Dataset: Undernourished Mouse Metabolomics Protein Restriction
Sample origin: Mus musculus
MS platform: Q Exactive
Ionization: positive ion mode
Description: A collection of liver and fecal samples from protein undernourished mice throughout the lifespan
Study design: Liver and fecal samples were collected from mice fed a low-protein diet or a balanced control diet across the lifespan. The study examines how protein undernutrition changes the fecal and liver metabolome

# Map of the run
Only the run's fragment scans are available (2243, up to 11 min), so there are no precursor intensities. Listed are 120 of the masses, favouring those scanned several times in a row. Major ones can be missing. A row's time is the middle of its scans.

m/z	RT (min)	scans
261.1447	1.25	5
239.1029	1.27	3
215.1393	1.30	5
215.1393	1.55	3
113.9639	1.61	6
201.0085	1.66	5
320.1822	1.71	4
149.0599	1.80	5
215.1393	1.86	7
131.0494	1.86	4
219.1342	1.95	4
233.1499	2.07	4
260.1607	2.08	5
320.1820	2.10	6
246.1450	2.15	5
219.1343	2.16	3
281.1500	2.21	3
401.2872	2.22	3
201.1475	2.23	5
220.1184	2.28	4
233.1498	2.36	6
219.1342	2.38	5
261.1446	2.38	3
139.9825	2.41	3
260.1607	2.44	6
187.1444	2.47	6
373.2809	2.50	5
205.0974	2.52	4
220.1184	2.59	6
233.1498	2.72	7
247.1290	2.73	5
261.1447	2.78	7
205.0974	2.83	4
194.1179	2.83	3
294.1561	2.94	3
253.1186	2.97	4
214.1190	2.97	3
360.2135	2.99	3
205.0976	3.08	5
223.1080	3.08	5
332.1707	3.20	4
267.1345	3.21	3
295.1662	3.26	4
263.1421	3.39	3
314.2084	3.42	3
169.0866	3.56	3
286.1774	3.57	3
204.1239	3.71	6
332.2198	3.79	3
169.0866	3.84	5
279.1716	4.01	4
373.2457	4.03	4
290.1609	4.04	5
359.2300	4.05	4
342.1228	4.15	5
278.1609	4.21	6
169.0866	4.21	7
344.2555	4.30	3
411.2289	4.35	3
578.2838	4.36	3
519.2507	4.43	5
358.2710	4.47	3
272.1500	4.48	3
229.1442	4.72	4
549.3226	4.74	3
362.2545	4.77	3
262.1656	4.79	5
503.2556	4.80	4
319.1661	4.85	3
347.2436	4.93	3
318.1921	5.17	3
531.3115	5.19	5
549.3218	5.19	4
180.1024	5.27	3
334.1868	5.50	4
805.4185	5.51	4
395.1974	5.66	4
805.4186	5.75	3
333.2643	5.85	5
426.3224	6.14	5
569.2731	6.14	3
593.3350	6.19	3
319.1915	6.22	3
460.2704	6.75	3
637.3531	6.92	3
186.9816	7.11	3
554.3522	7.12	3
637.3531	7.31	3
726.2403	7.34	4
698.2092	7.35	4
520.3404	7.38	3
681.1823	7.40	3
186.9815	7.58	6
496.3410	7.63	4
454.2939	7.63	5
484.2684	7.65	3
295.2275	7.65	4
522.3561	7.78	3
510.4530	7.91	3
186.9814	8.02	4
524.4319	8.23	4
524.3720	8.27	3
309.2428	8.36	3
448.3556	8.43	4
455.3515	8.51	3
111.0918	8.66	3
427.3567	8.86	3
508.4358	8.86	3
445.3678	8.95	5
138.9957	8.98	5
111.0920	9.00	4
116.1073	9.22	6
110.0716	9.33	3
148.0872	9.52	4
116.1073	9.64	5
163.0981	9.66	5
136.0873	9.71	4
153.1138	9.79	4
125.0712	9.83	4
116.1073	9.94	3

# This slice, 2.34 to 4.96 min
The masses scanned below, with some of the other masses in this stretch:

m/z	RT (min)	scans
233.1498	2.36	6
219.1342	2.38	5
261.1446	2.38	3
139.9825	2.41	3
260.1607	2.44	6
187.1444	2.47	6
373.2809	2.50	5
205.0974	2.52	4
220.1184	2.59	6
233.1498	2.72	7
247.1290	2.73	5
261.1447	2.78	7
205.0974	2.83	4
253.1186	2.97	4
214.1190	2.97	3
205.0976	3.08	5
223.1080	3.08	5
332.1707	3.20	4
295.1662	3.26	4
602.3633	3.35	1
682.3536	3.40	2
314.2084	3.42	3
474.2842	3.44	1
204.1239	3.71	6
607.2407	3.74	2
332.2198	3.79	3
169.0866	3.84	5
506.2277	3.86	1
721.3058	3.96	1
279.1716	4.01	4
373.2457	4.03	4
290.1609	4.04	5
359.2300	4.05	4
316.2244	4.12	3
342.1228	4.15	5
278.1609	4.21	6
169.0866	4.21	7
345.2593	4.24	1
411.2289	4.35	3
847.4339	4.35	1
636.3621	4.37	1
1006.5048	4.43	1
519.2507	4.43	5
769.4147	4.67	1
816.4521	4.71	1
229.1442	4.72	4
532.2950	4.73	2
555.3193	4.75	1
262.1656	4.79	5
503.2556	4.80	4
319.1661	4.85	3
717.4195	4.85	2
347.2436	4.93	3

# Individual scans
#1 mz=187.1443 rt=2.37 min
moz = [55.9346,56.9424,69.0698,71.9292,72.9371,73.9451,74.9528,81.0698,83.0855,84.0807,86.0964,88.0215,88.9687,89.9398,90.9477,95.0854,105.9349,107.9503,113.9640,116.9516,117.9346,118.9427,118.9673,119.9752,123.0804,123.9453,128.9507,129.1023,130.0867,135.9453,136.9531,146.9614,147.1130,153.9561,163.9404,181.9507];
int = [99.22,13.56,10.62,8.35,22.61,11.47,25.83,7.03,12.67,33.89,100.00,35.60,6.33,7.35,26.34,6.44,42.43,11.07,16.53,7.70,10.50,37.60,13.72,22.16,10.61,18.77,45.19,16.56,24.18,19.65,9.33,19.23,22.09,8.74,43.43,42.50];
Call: Ion formula C9H19N2O2+; adduct and structure open. A better scan would help confirm this. Much of the strong signal is not assigned to this ion.

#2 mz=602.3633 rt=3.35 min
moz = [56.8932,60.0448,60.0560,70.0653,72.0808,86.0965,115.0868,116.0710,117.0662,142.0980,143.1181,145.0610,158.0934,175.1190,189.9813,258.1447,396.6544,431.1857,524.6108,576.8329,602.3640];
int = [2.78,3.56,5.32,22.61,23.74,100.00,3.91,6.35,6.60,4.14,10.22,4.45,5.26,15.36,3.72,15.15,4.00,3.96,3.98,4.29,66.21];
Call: Best ion formula, uncertain: C25H48N9O8+. Another ion of the same compound would help confirm this.

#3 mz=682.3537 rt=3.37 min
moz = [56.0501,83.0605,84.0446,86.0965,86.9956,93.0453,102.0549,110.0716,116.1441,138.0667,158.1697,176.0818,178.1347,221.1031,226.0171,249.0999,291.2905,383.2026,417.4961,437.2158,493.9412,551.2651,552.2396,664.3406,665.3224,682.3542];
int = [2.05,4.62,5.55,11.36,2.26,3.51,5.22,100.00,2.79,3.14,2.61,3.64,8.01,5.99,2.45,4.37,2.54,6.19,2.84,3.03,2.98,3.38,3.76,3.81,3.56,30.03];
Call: Likely formula C29H47N9O10 ([M+H]+, ion C29H48N9O10+).

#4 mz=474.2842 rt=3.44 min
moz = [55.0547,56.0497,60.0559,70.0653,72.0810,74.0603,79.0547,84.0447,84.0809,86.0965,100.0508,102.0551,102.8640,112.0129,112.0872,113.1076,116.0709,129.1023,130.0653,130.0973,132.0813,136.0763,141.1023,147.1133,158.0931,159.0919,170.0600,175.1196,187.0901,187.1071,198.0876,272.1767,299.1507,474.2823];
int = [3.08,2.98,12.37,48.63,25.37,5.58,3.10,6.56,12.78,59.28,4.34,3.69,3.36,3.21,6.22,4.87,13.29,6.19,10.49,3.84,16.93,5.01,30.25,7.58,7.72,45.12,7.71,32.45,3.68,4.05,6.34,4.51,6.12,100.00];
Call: By mass alone: 159.0919 C10H11N2+, 141.1023 C7H13N2O+, 86.0965 C5H12N+, 72.0810 C4H10N+, 70.0653 C4H8N+. Commonly read as 159.0919 (tryptophan immonium), 86.0965 (leucine or isoleucine immonium), 70.0653 (proline immonium), though other structures fit. No confident formula. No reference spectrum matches.

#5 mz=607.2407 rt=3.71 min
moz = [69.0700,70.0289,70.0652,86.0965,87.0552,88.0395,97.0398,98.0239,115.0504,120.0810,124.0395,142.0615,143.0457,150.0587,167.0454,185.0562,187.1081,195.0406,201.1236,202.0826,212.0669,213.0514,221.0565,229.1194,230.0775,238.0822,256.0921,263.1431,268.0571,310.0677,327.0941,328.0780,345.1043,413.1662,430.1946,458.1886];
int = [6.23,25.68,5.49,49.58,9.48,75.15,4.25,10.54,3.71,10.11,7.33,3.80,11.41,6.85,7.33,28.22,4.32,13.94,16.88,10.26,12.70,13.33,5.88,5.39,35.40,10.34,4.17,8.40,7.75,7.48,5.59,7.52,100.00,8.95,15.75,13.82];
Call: By mass alone: 143.0457 C5H7N2O3+, 98.0239 C4H4NO2+, 88.0395 C3H6NO2+, 86.0965 C5H12N+, 70.0289 C3H4NO+. Commonly read as 86.0965 (leucine or isoleucine immonium), though other structures fit. No confident formula. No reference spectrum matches.

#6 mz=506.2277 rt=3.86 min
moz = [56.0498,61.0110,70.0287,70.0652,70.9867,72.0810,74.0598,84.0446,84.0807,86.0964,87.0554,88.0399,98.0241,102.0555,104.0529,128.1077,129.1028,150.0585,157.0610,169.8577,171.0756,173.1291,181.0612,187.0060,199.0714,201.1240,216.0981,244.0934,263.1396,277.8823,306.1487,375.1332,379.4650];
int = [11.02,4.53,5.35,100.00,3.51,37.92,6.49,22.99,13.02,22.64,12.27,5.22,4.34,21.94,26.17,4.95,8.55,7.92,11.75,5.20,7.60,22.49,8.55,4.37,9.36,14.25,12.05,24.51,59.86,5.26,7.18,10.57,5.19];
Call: Best ion formula, uncertain: C26H33N3NaO6+. Another ion of the same compound would help confirm this.

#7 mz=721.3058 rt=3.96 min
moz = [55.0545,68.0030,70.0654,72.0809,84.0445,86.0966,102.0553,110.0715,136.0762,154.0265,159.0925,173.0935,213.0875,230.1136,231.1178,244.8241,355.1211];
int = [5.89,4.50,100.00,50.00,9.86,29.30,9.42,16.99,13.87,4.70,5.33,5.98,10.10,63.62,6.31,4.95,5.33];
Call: By mass alone: 136.0762 C8H10NO+, 110.0715 C5H8N3+, 86.0966 C5H12N+, 72.0809 C4H10N+, 70.0654 C4H8N+. Commonly read as 110.0715 (histidine immonium), 86.0966 (leucine or isoleucine immonium), 70.0654 (proline immonium), though other structures fit. No confident formula. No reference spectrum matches.

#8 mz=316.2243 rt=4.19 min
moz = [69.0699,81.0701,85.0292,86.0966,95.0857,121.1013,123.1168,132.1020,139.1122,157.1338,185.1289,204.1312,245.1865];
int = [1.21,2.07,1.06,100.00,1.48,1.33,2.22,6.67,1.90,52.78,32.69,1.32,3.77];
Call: Likely formula C15H29N3O4 ([M+H]+, ion C15H30N3O4+).

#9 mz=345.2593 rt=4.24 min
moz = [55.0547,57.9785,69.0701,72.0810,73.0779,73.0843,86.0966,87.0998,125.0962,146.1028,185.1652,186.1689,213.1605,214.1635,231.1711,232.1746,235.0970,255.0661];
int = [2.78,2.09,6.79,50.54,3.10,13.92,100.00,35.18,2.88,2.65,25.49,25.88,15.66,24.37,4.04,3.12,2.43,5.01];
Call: Likely formula C17H33N3O4 ([M+H]+, ion C17H34N3O4+). The selected precursor is its M+1 isotope peak.

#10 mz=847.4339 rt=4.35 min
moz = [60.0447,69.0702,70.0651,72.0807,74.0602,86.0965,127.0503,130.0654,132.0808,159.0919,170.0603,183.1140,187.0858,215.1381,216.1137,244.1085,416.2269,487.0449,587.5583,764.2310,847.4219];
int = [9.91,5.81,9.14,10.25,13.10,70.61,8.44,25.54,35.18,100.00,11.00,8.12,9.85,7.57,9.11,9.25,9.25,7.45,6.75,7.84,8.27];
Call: By mass alone: 159.0919 C10H11N2+, 132.0808 C9H10N+, 130.0654 C9H8N+, 86.0965 C5H12N+, 74.0602 C3H8NO+. Commonly read as 159.0919 (tryptophan immonium), 130.0654 (indole methylene), 86.0965 (leucine or isoleucine immonium), though other structures fit. No confident formula. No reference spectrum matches.

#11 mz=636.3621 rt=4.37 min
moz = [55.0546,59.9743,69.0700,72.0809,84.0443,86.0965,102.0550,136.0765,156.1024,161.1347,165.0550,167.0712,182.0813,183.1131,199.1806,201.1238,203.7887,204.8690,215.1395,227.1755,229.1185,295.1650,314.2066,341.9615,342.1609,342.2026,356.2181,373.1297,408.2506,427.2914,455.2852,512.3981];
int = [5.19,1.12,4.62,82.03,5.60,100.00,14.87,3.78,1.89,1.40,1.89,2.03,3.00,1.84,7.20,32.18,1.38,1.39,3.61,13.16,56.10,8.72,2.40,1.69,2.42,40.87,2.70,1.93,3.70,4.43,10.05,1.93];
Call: Tentatively CCC(C)C(NC(=O)C(CCC(=O)O)NC(=O)C(N)C(C)C)C(=O)NC(CC(C)C)C(=O)NC(Cc1ccc(O)cc1)C(=O)O or a related isomer (C31H49N5O9, [M+H]+). Class: Carboxylic acids and derivatives.
Ranked candidates for C31H49N5O9 [M+H]+: CCC(C)C(NC(=O)C(CCC(=O)O)NC(=O)C(N)C(C)C)C(=O)NC(CC(C)C)C(=O)NC(Cc1ccc(O)cc1)C(=O)O 0.21; CCC(C)C(NC(=O)C(CCC(=O)O)NC(=O)C(N)C(C)C)C(=O)NC(C(=O)NC(Cc1ccc(O)cc1)C(=O)O)C(C)CC (in silico) 0.05; not listed 0.74

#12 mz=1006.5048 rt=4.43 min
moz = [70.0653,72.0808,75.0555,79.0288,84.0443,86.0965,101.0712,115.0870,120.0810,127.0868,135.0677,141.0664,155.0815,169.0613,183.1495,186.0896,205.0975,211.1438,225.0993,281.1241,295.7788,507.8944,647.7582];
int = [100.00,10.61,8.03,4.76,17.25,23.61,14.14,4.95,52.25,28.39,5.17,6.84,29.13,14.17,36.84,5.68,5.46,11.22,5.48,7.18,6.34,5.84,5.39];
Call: By mass alone: 127.0868 C6H11N2O+, 120.0810 C8H10N+, 86.0965 C5H12N+, 84.0443 C4H6NO+, 70.0653 C4H8N+. Commonly read as 120.0810 (phenylalanine immonium), 86.0965 (leucine or isoleucine immonium), 84.0443 (glutamate or glutamine fragment), though other structures fit. No confident formula. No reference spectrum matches.

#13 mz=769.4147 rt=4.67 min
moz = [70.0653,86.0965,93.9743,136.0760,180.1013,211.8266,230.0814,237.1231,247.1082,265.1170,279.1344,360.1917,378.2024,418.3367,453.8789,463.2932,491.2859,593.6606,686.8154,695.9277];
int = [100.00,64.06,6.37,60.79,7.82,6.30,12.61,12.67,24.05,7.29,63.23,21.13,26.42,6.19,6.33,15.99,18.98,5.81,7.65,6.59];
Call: By mass alone: 136.0760 C8H10NO+, 86.0965 C5H12N+, 70.0653 C4H8N+. Commonly read as 136.0760 (tyrosine immonium), 86.0965 (leucine or isoleucine immonium), 70.0653 (proline immonium), though other structures fit. No confident formula. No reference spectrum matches.

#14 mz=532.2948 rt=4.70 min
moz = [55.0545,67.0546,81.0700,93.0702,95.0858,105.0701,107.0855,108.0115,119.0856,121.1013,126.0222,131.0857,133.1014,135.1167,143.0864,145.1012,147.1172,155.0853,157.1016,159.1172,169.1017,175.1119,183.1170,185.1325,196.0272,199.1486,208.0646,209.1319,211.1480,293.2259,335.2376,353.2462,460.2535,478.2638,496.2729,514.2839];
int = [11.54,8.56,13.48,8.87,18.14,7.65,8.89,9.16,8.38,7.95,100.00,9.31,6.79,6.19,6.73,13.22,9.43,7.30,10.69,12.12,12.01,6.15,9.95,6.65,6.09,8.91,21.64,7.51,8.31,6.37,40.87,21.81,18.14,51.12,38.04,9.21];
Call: Level 3: related to the [M+H]+ ion of Taurocholic acid, CC(CCC(=O)NCCS(=O)(=O)O)C1CCC2C3C(O)CC4CC(O)CCC4(C)C3CC(O)C12C, with +O (+15.9949 Da). Ion C26H46NO8S+, neutral C26H45NO8S. The link is tentative.

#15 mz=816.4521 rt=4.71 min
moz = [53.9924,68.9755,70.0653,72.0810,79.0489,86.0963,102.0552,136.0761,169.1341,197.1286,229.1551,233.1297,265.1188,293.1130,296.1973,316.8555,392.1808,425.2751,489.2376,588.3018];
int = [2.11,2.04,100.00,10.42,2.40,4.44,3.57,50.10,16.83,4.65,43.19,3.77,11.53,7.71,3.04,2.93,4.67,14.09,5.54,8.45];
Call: Likely formula C40H61N7O11 ([M+H]+, ion C40H62N7O11+). Class: Carboxylic acids and derivatives.

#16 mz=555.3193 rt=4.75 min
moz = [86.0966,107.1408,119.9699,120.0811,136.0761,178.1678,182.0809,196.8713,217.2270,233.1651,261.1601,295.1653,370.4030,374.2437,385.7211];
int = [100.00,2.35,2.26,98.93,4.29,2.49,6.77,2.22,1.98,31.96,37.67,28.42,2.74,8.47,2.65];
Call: Likely formula C30H42N4O6 ([M+H]+, ion C30H43N4O6+).
Ranked candidates for C30H42N4O6 [M+H]+: CC(C)CC(NC(=O)C(N)Cc1ccccc1)C(=O)NC(CC(C)C)C(=O)NC(Cc1ccc(O)cc1)C(=O)O (in silico) 0.07; CCC(C)C(NC(=O)C(N)Cc1ccccc1)C(=O)NC(CC(C)C)C(=O)NC(Cc1ccc(O)cc1)C(=O)O (in silico) 0.04; not listed 0.89

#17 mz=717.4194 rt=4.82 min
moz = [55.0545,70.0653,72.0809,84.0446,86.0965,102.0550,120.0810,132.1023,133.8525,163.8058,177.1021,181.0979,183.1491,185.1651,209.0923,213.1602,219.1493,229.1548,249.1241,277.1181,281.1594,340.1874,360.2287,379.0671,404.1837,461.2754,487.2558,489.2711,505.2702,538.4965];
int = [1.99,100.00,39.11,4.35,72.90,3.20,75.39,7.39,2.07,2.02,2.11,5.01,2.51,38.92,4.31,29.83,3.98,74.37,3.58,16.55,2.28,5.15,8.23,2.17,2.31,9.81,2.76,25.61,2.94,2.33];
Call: Likely formula C36H56N6O9 ([M+H]+, ion C36H57N6O9+).

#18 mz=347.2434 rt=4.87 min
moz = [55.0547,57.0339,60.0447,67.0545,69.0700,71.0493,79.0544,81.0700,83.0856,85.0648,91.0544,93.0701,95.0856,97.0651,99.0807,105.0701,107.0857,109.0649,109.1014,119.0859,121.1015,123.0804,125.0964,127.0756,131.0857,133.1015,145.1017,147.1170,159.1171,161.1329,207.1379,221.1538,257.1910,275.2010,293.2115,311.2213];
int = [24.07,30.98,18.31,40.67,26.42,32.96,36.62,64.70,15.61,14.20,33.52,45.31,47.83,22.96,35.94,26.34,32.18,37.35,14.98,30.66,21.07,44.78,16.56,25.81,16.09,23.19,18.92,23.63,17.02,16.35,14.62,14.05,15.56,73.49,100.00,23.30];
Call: Likely formula C18H34O6 ([M+H]+, ion C18H35O6+).

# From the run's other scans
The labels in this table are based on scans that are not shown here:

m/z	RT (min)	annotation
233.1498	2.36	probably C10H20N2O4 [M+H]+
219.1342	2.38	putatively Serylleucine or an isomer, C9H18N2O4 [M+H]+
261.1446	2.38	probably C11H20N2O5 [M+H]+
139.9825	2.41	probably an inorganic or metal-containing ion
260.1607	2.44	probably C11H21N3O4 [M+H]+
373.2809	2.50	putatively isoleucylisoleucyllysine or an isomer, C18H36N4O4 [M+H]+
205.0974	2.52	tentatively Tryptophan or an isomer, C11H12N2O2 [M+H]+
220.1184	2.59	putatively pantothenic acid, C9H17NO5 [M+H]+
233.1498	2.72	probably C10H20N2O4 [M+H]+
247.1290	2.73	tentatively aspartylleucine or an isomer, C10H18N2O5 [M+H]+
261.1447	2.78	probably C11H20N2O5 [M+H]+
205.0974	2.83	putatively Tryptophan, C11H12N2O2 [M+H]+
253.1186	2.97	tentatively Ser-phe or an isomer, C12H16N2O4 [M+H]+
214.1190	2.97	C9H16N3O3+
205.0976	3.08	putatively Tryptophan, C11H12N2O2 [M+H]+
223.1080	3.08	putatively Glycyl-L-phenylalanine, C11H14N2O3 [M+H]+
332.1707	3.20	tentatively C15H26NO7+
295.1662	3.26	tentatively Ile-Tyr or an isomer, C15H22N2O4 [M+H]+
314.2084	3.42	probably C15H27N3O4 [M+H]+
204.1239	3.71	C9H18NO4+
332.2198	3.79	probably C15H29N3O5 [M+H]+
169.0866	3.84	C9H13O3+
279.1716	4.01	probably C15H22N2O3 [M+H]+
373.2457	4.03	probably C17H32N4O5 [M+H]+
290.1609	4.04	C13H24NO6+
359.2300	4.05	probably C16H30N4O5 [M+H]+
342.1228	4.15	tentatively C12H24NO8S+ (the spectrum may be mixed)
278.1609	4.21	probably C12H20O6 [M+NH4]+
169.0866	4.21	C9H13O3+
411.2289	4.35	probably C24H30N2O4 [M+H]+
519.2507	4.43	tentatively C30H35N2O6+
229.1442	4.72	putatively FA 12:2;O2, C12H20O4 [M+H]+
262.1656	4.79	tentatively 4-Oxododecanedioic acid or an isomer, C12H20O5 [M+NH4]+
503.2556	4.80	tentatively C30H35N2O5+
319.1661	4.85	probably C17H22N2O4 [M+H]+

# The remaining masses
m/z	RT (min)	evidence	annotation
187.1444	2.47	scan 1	probably C9H19N2O2+ (the spectrum may be mixed)
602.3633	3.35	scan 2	tentatively C25H48N9O8+
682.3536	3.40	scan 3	probably C29H47N9O10 [M+H]+
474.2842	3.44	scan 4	unlabelled
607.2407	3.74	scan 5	unlabelled
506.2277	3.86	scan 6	tentatively C26H33N3NaO6+
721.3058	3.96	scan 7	unlabelled
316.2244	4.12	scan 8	probably C15H29N3O4 [M+H]+
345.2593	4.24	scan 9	perhaps an isotope peak of C17H34N3O4+
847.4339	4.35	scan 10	unlabelled
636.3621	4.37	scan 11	tentatively CCC(C)C(NC(=O)C(CCC(=O)O)NC(=O)C(N)C(C)C)C(=O)NC(CC(C)C)C(=O)NC(Cc1ccc(O)cc1)C(=O)O or an isomer, C31H49N5O9 [M+H]+
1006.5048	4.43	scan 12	unlabelled
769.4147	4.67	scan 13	unlabelled
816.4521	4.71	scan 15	probably C40H61N7O11 [M+H]+
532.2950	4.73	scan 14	probably C26H45NO8S [M+H]+
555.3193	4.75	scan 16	probably C30H42N4O6 [M+H]+
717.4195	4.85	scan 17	probably C36H56N6O9 [M+H]+
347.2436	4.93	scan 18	probably C18H34O6 [M+H]+